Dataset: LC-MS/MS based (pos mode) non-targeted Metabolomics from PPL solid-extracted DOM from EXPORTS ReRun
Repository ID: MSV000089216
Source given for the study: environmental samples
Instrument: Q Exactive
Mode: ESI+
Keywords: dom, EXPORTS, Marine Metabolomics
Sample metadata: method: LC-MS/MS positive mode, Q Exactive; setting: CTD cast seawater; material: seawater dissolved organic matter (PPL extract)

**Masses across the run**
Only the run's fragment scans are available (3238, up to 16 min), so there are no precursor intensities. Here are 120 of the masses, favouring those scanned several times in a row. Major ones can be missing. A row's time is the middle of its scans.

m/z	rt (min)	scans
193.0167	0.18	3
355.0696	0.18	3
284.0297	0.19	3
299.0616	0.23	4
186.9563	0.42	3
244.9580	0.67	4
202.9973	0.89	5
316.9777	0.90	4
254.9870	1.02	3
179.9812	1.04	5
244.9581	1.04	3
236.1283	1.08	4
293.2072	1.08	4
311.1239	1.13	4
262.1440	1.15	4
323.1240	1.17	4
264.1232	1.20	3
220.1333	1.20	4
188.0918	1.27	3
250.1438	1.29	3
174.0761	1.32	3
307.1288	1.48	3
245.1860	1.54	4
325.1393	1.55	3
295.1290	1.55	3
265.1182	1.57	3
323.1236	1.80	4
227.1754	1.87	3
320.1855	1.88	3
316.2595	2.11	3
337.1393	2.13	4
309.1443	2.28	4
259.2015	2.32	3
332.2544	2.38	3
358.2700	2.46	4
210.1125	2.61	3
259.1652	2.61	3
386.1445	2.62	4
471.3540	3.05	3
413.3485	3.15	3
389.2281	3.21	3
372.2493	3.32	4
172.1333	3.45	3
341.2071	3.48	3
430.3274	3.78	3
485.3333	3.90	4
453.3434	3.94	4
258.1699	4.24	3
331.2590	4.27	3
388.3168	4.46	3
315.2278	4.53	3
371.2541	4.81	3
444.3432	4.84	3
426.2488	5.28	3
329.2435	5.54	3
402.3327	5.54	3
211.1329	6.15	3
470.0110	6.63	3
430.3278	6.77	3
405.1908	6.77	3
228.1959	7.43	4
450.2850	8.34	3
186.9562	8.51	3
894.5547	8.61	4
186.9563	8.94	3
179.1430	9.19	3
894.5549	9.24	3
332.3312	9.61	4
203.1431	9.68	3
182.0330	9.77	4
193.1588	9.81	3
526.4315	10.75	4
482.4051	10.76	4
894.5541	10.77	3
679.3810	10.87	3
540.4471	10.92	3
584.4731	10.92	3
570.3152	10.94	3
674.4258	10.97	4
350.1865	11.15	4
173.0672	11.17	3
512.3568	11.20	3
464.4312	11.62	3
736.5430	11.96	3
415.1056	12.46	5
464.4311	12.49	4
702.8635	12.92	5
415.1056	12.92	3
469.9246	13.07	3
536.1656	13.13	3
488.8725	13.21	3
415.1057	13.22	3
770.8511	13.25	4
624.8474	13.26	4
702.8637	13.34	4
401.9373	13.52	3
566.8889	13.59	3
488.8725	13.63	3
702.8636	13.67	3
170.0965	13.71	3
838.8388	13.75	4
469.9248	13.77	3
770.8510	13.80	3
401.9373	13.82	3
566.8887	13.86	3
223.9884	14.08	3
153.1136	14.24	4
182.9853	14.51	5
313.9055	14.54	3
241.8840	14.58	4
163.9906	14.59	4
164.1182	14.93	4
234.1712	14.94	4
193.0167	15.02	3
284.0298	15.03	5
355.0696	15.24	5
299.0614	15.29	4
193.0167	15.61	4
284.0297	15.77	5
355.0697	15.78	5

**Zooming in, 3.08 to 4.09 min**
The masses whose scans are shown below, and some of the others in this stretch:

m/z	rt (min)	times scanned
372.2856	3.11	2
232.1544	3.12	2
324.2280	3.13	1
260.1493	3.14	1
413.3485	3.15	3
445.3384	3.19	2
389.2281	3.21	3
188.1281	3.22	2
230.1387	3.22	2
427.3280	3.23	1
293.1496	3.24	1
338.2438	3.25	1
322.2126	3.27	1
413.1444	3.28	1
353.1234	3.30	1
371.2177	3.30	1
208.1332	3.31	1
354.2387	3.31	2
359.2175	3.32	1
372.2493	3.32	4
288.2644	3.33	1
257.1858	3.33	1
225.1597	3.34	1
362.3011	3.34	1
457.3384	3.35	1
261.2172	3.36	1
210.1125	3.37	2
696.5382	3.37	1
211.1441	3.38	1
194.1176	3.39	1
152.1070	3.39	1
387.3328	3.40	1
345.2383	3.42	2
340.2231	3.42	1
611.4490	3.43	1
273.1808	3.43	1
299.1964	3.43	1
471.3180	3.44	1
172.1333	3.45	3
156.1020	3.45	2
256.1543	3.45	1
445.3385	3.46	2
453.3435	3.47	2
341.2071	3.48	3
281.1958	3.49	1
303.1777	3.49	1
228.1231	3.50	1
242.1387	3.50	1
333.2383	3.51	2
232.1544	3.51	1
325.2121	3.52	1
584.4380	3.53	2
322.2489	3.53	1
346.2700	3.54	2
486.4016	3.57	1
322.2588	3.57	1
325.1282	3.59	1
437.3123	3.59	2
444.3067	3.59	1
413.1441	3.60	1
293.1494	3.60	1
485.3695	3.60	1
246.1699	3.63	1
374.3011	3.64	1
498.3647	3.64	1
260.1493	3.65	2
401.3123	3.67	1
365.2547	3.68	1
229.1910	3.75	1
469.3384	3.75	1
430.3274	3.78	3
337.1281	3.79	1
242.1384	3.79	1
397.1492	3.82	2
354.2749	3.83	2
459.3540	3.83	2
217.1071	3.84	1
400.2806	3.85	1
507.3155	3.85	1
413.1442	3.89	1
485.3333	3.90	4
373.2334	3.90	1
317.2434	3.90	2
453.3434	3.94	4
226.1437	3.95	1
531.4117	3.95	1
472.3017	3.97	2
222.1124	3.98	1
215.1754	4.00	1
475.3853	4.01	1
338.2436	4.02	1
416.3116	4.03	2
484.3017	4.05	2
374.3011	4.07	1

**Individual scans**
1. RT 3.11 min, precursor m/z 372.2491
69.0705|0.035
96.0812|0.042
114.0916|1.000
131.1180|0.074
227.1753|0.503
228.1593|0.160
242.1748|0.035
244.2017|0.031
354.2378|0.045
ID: Ion C18H34N3O5+, likely [M+H]+ of C18H33N3O5; structure open.
Structure candidates for C18H33N3O5 [M+H]+, most likely first:
NC(=O)CCCCCNC(=O)CCCCCNC(=O)CCCCC(=O)O (in silico) 12%
CC(=O)CCC(NC(=O)CCCCCNC(=O)CCCCCN)C(=O)O (in silico) 3%
other 85%
Peaks:
96.0812: C6H10N+
114.0916: C6H12NO+
131.1180: C6H15N2O+
227.1753: C12H23N2O2+
228.1593: C12H22NO3+

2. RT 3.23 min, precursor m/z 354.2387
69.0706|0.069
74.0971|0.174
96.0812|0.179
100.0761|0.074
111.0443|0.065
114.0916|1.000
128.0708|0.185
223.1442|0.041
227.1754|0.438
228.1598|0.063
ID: Ion C18H32N3O4+, likely [M+H]+ of C18H31N3O4; structure open.
Structure candidates for C18H31N3O4 [M+H]+, most likely first:
O=C1CCCCCNC(=O)CCCCC(=O)NC(=O)CCCCCN1 (in silico) 17%
other 83%
Peaks:
69.0706: C5H9+
74.0971: C4H12N+
96.0812: C6H10N+
100.0761: C5H10NO+
111.0443: C6H7O2+
114.0916: C6H12NO+
128.0708: C6H10NO2+
223.1442: C12H19N2O2+
227.1754: C12H23N2O2+
228.1598: C12H22NO3+

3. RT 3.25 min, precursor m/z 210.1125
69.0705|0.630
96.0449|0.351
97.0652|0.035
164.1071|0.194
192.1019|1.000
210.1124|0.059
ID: Ion C11H16NO3+, likely [M+H]+ of C11H15NO3; structure open.
Structure candidates for C11H15NO3 [M+H]+, most likely first:
6-(2-oxo-1-pyridinyl)hexanoic acid, O=C(O)CCCCCn1ccccc1=O 9%
6-(2-methylidene-5-oxopyrrol-1-yl)hexanoic acid, C=C1C=CC(=O)N1CCCCCC(=O)O 5%
other 86%
Peaks:
69.0705: C5H9+
96.0449: C5H6NO+
164.1071: C10H14NO+
192.1019: C11H14NO2+
210.1124: precursor

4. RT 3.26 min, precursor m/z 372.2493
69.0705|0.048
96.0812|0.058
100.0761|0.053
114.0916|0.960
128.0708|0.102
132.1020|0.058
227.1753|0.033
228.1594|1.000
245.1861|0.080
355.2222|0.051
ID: Ion C18H34N3O5+, likely [M+H]+ of C18H33N3O5; structure open.
Peaks:
69.0705: C5H9+
96.0812: C6H10N+
100.0761: C5H10NO+
114.0916: C6H12NO+
128.0708: C6H10NO2+
132.1020: C6H14NO2+
228.1594: C12H22NO3+
245.1861: C12H25N2O3+

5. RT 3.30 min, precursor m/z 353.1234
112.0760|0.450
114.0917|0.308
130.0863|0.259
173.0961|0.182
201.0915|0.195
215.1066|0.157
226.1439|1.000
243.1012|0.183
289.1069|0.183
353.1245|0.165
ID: The ion is C17H21O8+.

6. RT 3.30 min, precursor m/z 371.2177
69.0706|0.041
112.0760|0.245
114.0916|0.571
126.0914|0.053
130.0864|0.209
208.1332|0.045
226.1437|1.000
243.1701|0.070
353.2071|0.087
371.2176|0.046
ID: The ion is C18H31N2O6+.
Peaks:
69.0706: C5H9+
112.0760: C6H10NO+
114.0916: C6H12NO+
126.0914: C7H12NO+
130.0864: C6H12NO2+
208.1332: C12H18NO2+
226.1437: C12H20NO3+
243.1701: C12H23N2O3+
371.2176: precursor

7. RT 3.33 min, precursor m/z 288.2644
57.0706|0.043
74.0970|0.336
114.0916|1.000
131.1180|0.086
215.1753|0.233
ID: Tentative formulas, best first: C15H34N3O2+ 0.71. Top candidate: [M+H]+ of C15H33N3O2. If C15H34N3O2+: peaks explained: 215.1753 C11H23N2O2+, 131.1180 C6H15N2O+, 114.0916 C6H12NO+, 74.0970 C4H12N+, 57.0706 C4H9+. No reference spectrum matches.

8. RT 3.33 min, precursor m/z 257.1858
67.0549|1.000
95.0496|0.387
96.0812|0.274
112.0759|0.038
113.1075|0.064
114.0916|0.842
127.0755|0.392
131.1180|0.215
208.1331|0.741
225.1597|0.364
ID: Ion C13H25N2O3+, likely [M+H]+ of C13H24N2O3; structure open.
Peaks:
67.0549: C5H7+
95.0496: C6H7O+
96.0812: C6H10N+
113.1075: C6H13N2+
114.0916: C6H12NO+
127.0755: C7H11O2+
131.1180: C6H15N2O+
208.1331: C12H18NO2+
225.1597: C12H21N2O2+

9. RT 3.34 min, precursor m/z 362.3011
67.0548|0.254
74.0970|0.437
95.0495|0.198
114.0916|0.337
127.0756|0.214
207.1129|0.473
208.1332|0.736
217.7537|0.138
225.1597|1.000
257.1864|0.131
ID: Small ions: 127.0756 C7H11O2+, 114.0916 C6H12NO+, 95.0495 C6H7O+, 74.0970 C4H12N+, 67.0548 C5H7+. No confident formula. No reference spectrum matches.

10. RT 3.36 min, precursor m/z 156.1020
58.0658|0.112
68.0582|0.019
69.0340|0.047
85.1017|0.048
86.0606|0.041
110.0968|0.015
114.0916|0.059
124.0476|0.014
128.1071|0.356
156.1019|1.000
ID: Ion C8H14NO2+, likely [M+H]+ of C8H13NO2; structure open.
Structure candidates for C8H13NO2 [M+H]+, most likely first:
3,3,4,4-tetramethylpyrrolidine-2,5-dione, CC1(C)C(=O)NC(=O)C1(C)C 12%
3-methyl-4-propan-2-ylpyrrolidine-2,5-dione, CC(C)C1C(=O)NC(=O)C1C 3%
other 85%
Peaks:
58.0658: C3H8N+
69.0340: C4H5O+
85.1017: C6H13+
86.0606: C4H8NO+
110.0968: C7H12N+
114.0916: C6H12NO+
128.1071: C7H14NO+
156.1019: precursor

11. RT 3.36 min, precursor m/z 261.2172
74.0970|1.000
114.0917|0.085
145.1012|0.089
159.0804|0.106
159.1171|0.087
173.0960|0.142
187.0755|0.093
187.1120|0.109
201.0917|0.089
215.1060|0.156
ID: Small ions: 114.0917 C6H12NO+, 74.0970 C4H12N+. Tentative formulas, best first: C13H29N2O3+ 0.09. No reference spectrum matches.

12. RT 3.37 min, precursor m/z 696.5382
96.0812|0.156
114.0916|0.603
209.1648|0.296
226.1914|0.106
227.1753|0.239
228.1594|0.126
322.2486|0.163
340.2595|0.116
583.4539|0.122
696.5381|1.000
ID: Ion C36H70N7O6+, likely [M+H]+ of C36H69N7O6; structure open.
Structure candidates, most likely first:
NCCCCCC(=O)NCCCCCC(=O)NCCCCCC(=O)NCCCCCC(=O)NCCCCCC(=O)NCCCCCC(N)=O as [M+H]+ (in silico) 19%
O=C1CCCCCNC(=O)CCCCCNC(=O)CCCCCNC(=O)CCCCCNC(=O)CCCCCNC(=O)CCCCCN1 as [M+NH4]+ 3%
other 78%
Peaks:
96.0812: C6H10N+
114.0916: C6H12NO+
209.1648: C12H21N2O+
226.1914: C12H24N3O+
227.1753: C12H23N2O2+
228.1594: C12H22NO3+
322.2486: C16H30N6O+•
696.5381: precursor

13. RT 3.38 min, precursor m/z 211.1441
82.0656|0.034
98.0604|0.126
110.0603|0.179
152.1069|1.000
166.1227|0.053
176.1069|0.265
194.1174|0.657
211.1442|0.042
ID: The ion is C11H19N2O2+.
Peaks:
98.0604: C5H8NO+
110.0603: C6H8NO+
152.1069: C9H14NO+
166.1227: C10H16NO+
176.1069: C11H14NO+
194.1174: C11H16NO2+
211.1442: precursor

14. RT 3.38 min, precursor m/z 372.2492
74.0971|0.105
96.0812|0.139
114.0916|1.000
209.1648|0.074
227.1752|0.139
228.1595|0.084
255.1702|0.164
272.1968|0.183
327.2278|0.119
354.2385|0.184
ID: Ion C18H34N3O5+, likely [M+H]+ of C18H33N3O5; structure open.
Structure candidates for C18H33N3O5 [M+H]+, most likely first:
NC(=O)CCCCCNC(=O)CCCCCNC(=O)CCCCC(=O)O (in silico) 12%
CC(=O)CCC(NC(=O)CCCCCNC(=O)CCCCCN)C(=O)O (in silico) 3%
other 85%
Peaks:
74.0971: C4H12N+
96.0812: C6H10N+
114.0916: C6H12NO+
209.1648: C12H21N2O+
227.1752: C12H23N2O2+
228.1595: C12H22NO3+
255.1702: C13H23N2O3+
272.1968: C13H26N3O3+

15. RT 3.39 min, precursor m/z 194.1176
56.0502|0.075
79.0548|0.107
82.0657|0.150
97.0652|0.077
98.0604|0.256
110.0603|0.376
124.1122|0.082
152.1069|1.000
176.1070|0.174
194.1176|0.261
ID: The ion is C11H16NO2+.
Peaks:
56.0502: C3H6N+
79.0548: C6H7+
82.0657: C5H8N+
97.0652: C6H9O+
98.0604: C5H8NO+
110.0603: C6H8NO+
124.1122: C8H14N+
152.1069: C9H14NO+
176.1070: C11H14NO+
194.1176: precursor

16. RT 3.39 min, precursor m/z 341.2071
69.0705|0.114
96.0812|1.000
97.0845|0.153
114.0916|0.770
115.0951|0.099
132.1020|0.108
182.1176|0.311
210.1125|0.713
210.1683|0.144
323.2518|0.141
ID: Ion C17H29N2O5+, likely [M+H]+ of C17H28N2O5; structure open.
Structure candidates for C17H28N2O5 [M+H]+, most likely first:
CC(=O)C=CC(=O)NCCCCCC(=O)NCCCCCC(=O)O (in silico) 17%
other 83%
Peaks:
69.0705: C5H9+
96.0812: C6H10N+
114.0916: C6H12NO+
132.1020: C6H14NO2+
182.1176: C10H16NO2+
210.1125: C11H16NO3+

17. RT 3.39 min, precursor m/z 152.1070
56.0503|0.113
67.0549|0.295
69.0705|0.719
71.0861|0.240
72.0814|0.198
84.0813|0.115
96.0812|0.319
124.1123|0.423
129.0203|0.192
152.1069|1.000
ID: The ion is C9H14NO+.
Peaks:
56.0503: C3H6N+
67.0549: C5H7+
69.0705: C5H9+
71.0861: C5H11+
72.0814: C4H10N+
84.0813: C5H10N+
96.0812: C6H10N+
124.1123: C8H14N+
152.1069: precursor

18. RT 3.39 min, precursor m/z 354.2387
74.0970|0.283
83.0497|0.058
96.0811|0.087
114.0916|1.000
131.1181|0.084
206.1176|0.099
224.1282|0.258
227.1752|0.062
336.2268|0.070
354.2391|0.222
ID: The ion is C18H32N3O4+.
Peaks:
74.0970: C4H12N+
83.0497: C5H7O+
96.0811: C6H10N+
114.0916: C6H12NO+
131.1181: C6H15N2O+
206.1176: C12H16NO2+
224.1282: C12H18NO3+
227.1752: C12H23N2O2+
354.2391: precursor

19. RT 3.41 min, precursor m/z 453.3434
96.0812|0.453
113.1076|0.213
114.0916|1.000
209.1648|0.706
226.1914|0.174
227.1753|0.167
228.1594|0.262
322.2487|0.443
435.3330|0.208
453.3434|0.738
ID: The ion is C24H45N4O4+. Likely class: Lactams.
Peaks:
96.0812: C6H10N+
113.1076: C6H13N2+
114.0916: C6H12NO+
209.1648: C12H21N2O+
226.1914: C12H24N3O+
227.1753: C12H23N2O2+
228.1594: C12H22NO3+
435.3330: C24H43N4O3+
453.3434: precursor

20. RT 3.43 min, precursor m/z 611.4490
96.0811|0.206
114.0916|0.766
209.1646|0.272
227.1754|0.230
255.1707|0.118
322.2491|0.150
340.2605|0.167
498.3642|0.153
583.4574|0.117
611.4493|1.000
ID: Small ions: 114.0916 C6H12NO+, 96.0811 C6H10N+. No confident formula. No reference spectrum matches.

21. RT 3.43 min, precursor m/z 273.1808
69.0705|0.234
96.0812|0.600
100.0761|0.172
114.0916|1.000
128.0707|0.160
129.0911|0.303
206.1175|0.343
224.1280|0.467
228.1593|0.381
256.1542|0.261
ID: Ion C13H25N2O4+, likely [M+H]+ of C13H24N2O4; structure open. Likely class: Fatty Acyls.
Structure candidates for C13H24N2O4 [M+H]+, most likely first:
COC(=O)CCCCCNC(=O)CCCCC(N)=O (in silico) 19%
other 81%
Peaks:
69.0705: C5H9+
96.0812: C6H10N+
100.0761: C5H10NO+
114.0916: C6H12NO+
128.0707: C6H10NO2+
129.0911: C7H13O2+
206.1175: C12H16NO2+
224.1280: C12H18NO3+
228.1593: C12H22NO3+
256.1542: C13H22NO4+

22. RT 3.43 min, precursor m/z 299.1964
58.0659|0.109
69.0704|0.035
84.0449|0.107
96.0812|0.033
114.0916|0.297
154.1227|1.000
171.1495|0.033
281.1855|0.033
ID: Ion C15H27N2O4+, likely [M+H]+ of C15H26N2O4; structure open.
Peaks:
58.0659: C3H8N+
84.0449: C4H6NO+
114.0916: C6H12NO+
154.1227: C9H16NO+

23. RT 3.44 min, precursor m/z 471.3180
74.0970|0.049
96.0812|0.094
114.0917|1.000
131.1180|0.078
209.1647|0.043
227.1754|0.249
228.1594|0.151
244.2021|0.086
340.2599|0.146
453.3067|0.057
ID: Ion C23H43N4O6+, likely [M+H]+ of C23H42N4O6; structure open. Likely class: Fatty Acyls.
Structure candidates for C23H42N4O6 [M+H]+, most likely first:
NC(=O)CCCCCNC(=O)CCCCCNC(=O)CCCCCNC(=O)CCCC(=O)O (in silico) 10%
other 90%
Peaks:
74.0970: C4H12N+
96.0812: C6H10N+
114.0917: C6H12NO+
131.1180: C6H15N2O+
209.1647: C12H21N2O+
227.1754: C12H23N2O2+
228.1594: C12H22NO3+
244.2021: C12H26N3O2+
340.2599: C18H34N3O3+

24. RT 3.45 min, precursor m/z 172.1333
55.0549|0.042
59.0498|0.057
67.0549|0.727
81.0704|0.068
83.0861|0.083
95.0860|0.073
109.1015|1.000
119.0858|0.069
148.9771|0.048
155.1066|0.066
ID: The ion is C9H18NO2+.
Peaks:
55.0549: C4H7+
59.0498: C3H7O+
67.0549: C5H7+
81.0704: C6H9+
83.0861: C6H11+
95.0860: C7H11+
109.1015: C8H13+
119.0858: C9H11+
155.1066: C9H15O2+

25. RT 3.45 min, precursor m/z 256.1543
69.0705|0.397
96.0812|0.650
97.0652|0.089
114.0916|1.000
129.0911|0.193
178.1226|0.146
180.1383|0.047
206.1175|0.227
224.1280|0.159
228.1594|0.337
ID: Elutes with scan 21, and together they fit one molecule, C13H24N2O4, as [M+H]+ there and [M+H-NH3]+ here. The ion is then C13H22NO4+.
Peaks:
69.0705: C5H9+
96.0812: C6H10N+
97.0652: C6H9O+
114.0916: C6H12NO+
129.0911: C7H13O2+
178.1226: C11H16NO+
180.1383: C11H18NO+
206.1175: C12H16NO2+
224.1280: C12H18NO3+
228.1594: C12H22NO3+

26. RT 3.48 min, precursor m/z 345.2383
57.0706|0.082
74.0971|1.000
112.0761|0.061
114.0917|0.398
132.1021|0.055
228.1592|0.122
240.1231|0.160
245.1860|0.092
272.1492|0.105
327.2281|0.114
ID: Ion formula probably C17H33N2O5+.
Structure candidates for C17H32N2O5 [M+H]+, most likely first:
CC(C)(C)OC(=O)NCCCCCC(=O)NCCCCCC(=O)O 13%
other 87%
Peaks:
57.0706: C4H9+
74.0971: C4H12N+
112.0761: C6H10NO+
114.0917: C6H12NO+
132.1021: C6H14NO2+
228.1592: C12H22NO3+
245.1860: C12H25N2O3+
272.1492: C13H22NO5+
327.2281: C17H31N2O4+

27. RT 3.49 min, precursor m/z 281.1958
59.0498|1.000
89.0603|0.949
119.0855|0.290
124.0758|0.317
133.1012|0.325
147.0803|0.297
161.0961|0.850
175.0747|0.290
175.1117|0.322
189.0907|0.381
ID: Ion C13H29O6+, likely [M+H]+ of C13H28O6; structure open.

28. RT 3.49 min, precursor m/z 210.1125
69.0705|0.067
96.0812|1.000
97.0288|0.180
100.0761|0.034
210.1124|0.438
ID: The ion is C11H16NO3+.
Peaks:
69.0705: C5H9+
96.0812: C6H10N+
97.0288: C5H5O2+
210.1124: precursor

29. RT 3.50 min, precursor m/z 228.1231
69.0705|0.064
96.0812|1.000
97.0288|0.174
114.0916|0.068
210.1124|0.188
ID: The ion is C11H18NO4+.
Peaks:
69.0705: C5H9+
96.0812: C6H10N+
97.0288: C5H5O2+
114.0916: C6H12NO+
210.1124: C11H16NO3+

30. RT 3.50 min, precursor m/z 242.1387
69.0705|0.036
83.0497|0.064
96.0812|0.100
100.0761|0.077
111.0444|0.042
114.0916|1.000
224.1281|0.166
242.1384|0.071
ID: The ion is C12H20NO4+.
Peaks:
83.0497: C5H7O+
96.0812: C6H10N+
100.0761: C5H10NO+
111.0444: C6H7O2+
114.0916: C6H12NO+
224.1281: C12H18NO3+
242.1384: precursor

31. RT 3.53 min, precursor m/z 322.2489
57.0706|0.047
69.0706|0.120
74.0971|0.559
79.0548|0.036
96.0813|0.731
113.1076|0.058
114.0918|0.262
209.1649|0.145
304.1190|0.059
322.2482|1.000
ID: The ion is C18H32N3O2+.
Structure candidates for C18H33N3O3 [M+H-H2O]+, most likely first:
O=C1CCCCCNC(=O)CCCCCNC(=O)CCCCCN1 13%
other 87%
Peaks:
57.0706: C4H9+
69.0706: C5H9+
74.0971: C4H12N+
79.0548: C6H7+
96.0813: C6H10N+
113.1076: C6H13N2+
114.0918: C6H12NO+
209.1649: C12H21N2O+
322.2482: precursor

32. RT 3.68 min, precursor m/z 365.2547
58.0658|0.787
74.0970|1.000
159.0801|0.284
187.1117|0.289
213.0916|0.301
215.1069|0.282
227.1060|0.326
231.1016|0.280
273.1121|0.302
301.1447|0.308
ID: The ion is C19H33N4O3+. This ion alone may not settle the call.
Peaks:
58.0658: C3H8N+
74.0970: C4H12N+
159.0801: C11H11O+
187.1117: C13H15O+

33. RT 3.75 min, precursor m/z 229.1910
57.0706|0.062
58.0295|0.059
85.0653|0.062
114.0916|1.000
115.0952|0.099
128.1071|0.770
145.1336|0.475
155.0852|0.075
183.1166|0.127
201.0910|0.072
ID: Ion C12H25N2O2+, likely [M+H]+ of C12H24N2O2; structure open.
Peaks:
57.0706: C4H9+
58.0295: C2H4NO+
85.0653: C5H9O+
114.0916: C6H12NO+
128.1071: C7H14NO+
145.1336: C7H17N2O+

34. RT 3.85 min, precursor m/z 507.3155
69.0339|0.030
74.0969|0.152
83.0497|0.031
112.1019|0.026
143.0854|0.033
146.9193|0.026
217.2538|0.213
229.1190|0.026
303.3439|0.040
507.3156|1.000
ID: The ion is C24H44N4NaO6+. This ion alone may not settle the call.

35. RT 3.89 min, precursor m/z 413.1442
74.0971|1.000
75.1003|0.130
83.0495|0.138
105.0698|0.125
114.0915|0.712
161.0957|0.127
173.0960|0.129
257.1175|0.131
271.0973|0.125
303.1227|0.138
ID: The ion is C19H25O10+. This scan alone may not settle the call.

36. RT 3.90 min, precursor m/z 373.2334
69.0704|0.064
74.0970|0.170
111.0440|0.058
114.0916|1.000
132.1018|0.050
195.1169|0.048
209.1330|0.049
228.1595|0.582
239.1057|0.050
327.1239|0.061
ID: Ion C18H33N2O6+, likely [M+H]+ of C18H32N2O6; structure open.
Structure candidates for C18H32N2O6 [M+H]+, most likely first:
O=C(O)CCCCCNC(=O)CCCCC(=O)NCCCCCC(=O)O 10%
other 90%
Peaks:
69.0704: C5H9+
74.0970: C4H12N+
111.0440: C6H7O2+
114.0916: C6H12NO+
132.1018: C6H14NO2+
195.1169: C15H15+
209.1330: C16H17+
228.1595: C12H22NO3+

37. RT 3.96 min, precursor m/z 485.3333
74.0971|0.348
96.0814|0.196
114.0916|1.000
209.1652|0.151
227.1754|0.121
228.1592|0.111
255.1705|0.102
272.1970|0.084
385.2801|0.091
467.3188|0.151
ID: Ion C24H45N4O6+, likely [M+H]+ of C24H44N4O6; structure open. This scan alone may not settle the call.
Peaks:
74.0971: C4H12N+
96.0814: C6H10N+
114.0916: C6H12NO+
209.1652: C12H21N2O+
227.1754: C12H23N2O2+
255.1705: C13H23N2O3+
272.1970: C13H26N3O3+

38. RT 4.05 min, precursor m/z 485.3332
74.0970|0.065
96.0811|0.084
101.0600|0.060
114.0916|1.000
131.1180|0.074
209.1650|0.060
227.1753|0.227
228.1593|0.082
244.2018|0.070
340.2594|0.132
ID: Ion C24H45N4O6+, likely [M+H]+ of C24H44N4O6; structure open. Likely class: Carboxylic acids and derivatives.
Peaks:
74.0970: C4H12N+
96.0811: C6H10N+
101.0600: C5H9O2+
114.0916: C6H12NO+
131.1180: C6H15N2O+
209.1650: C12H21N2O+
227.1753: C12H23N2O2+
228.1593: C12H22NO3+
244.2018: C12H26N3O2+

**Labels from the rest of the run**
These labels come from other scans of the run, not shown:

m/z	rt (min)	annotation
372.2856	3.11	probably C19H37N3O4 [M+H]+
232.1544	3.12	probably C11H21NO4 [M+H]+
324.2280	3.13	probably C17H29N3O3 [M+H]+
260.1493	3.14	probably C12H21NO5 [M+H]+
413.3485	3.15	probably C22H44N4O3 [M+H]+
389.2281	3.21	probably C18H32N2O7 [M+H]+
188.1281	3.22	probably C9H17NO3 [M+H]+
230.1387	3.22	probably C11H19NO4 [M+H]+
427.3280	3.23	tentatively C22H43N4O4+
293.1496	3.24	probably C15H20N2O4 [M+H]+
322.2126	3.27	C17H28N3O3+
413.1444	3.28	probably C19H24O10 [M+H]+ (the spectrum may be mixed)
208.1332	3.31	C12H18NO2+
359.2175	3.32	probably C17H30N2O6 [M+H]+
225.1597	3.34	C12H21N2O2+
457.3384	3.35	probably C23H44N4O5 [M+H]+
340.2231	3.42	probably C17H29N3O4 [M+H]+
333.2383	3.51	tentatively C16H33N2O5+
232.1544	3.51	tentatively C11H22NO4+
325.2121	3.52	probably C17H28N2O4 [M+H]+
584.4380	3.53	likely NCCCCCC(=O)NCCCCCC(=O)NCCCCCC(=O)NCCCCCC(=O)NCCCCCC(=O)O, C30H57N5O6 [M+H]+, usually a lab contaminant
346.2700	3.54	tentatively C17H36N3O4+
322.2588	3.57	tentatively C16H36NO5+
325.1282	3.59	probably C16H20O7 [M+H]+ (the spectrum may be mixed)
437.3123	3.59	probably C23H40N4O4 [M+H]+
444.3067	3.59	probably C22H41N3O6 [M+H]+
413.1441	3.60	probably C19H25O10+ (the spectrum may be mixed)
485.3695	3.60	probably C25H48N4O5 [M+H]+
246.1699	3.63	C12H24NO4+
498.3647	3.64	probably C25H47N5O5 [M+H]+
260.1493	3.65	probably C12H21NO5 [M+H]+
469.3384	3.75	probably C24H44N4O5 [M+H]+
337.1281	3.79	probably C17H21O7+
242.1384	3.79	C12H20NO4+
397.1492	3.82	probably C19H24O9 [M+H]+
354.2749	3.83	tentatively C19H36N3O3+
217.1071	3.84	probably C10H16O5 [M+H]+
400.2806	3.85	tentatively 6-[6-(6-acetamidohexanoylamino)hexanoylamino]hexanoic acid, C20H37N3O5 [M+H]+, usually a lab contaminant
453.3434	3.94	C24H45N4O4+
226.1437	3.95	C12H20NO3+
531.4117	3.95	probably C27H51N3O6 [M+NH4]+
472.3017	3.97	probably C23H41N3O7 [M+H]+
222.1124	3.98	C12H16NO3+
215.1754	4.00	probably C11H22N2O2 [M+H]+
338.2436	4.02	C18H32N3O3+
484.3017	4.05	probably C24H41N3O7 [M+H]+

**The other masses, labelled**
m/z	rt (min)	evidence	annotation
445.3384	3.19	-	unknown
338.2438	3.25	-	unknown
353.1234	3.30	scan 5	probably C17H21O8+
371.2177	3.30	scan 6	C18H31N2O6+
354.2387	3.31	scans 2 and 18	probably C18H31N3O4 [M+H]+
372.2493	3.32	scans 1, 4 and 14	probably C18H33N3O5 [M+H]+
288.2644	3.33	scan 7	unknown
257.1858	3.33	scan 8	probably C13H24N2O3 [M+H]+
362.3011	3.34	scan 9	unknown
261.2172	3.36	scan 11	unknown
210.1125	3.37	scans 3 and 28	probably C11H15NO3 [M+H]+
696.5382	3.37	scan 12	probably C36H69N7O6 [M+H]+
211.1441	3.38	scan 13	C11H19N2O2+
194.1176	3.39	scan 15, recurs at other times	C11H16NO2+ (perhaps background, or a peak's tail)
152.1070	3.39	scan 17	C9H14NO+
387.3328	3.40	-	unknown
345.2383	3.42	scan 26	tentatively C17H33N2O5+
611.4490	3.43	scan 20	unknown
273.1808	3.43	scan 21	probably C13H24N2O4 [M+H]+
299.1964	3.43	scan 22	probably C15H26N2O4 [M+H]+
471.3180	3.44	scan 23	probably C23H42N4O6 [M+H]+
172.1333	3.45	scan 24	C9H18NO2+
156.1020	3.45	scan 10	probably C8H13NO2 [M+H]+
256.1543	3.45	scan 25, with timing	probably [M+H-NH3]+ of the molecule that gives 273.1808 (C13H24N2O4)
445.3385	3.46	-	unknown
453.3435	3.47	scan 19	C24H45N4O4+
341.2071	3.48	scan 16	probably C17H28N2O5 [M+H]+
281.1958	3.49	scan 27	probably C13H28O6 [M+H]+
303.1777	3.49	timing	probably [M+Na]+ of the molecule that gives 281.1958 (C13H28O6)
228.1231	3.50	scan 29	C11H18NO4+
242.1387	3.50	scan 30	C12H20NO4+
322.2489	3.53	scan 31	C18H32N3O2+
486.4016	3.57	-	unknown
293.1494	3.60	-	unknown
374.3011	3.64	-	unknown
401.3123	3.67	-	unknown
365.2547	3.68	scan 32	probably C19H33N4O3+
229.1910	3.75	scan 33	probably C12H24N2O2 [M+H]+
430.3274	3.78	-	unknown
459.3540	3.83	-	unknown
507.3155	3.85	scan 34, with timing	probably [M+Na]+ of the molecule that gives 485.3333 (C24H44N4O6)
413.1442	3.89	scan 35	probably C19H25O10+
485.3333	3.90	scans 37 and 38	probably C24H44N4O6 [M+H]+
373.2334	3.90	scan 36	probably C18H32N2O6 [M+H]+
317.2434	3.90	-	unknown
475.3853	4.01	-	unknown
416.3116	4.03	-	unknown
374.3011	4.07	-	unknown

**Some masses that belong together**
- At 3.43 min, 2 masses probably come from one molecule, C13H24N2O4: 273.1808 [M+H]+ and 256.1543 [M+H-NH3]+.
- At 3.49 min, 2 masses probably come from one molecule, C13H28O6: 281.1958 [M+H]+ and 303.1777 [M+Na]+.
- At 3.90 min, 2 masses probably come from one molecule, C24H44N4O6: 485.3333 [M+H]+ and 507.3155 [M+Na]+.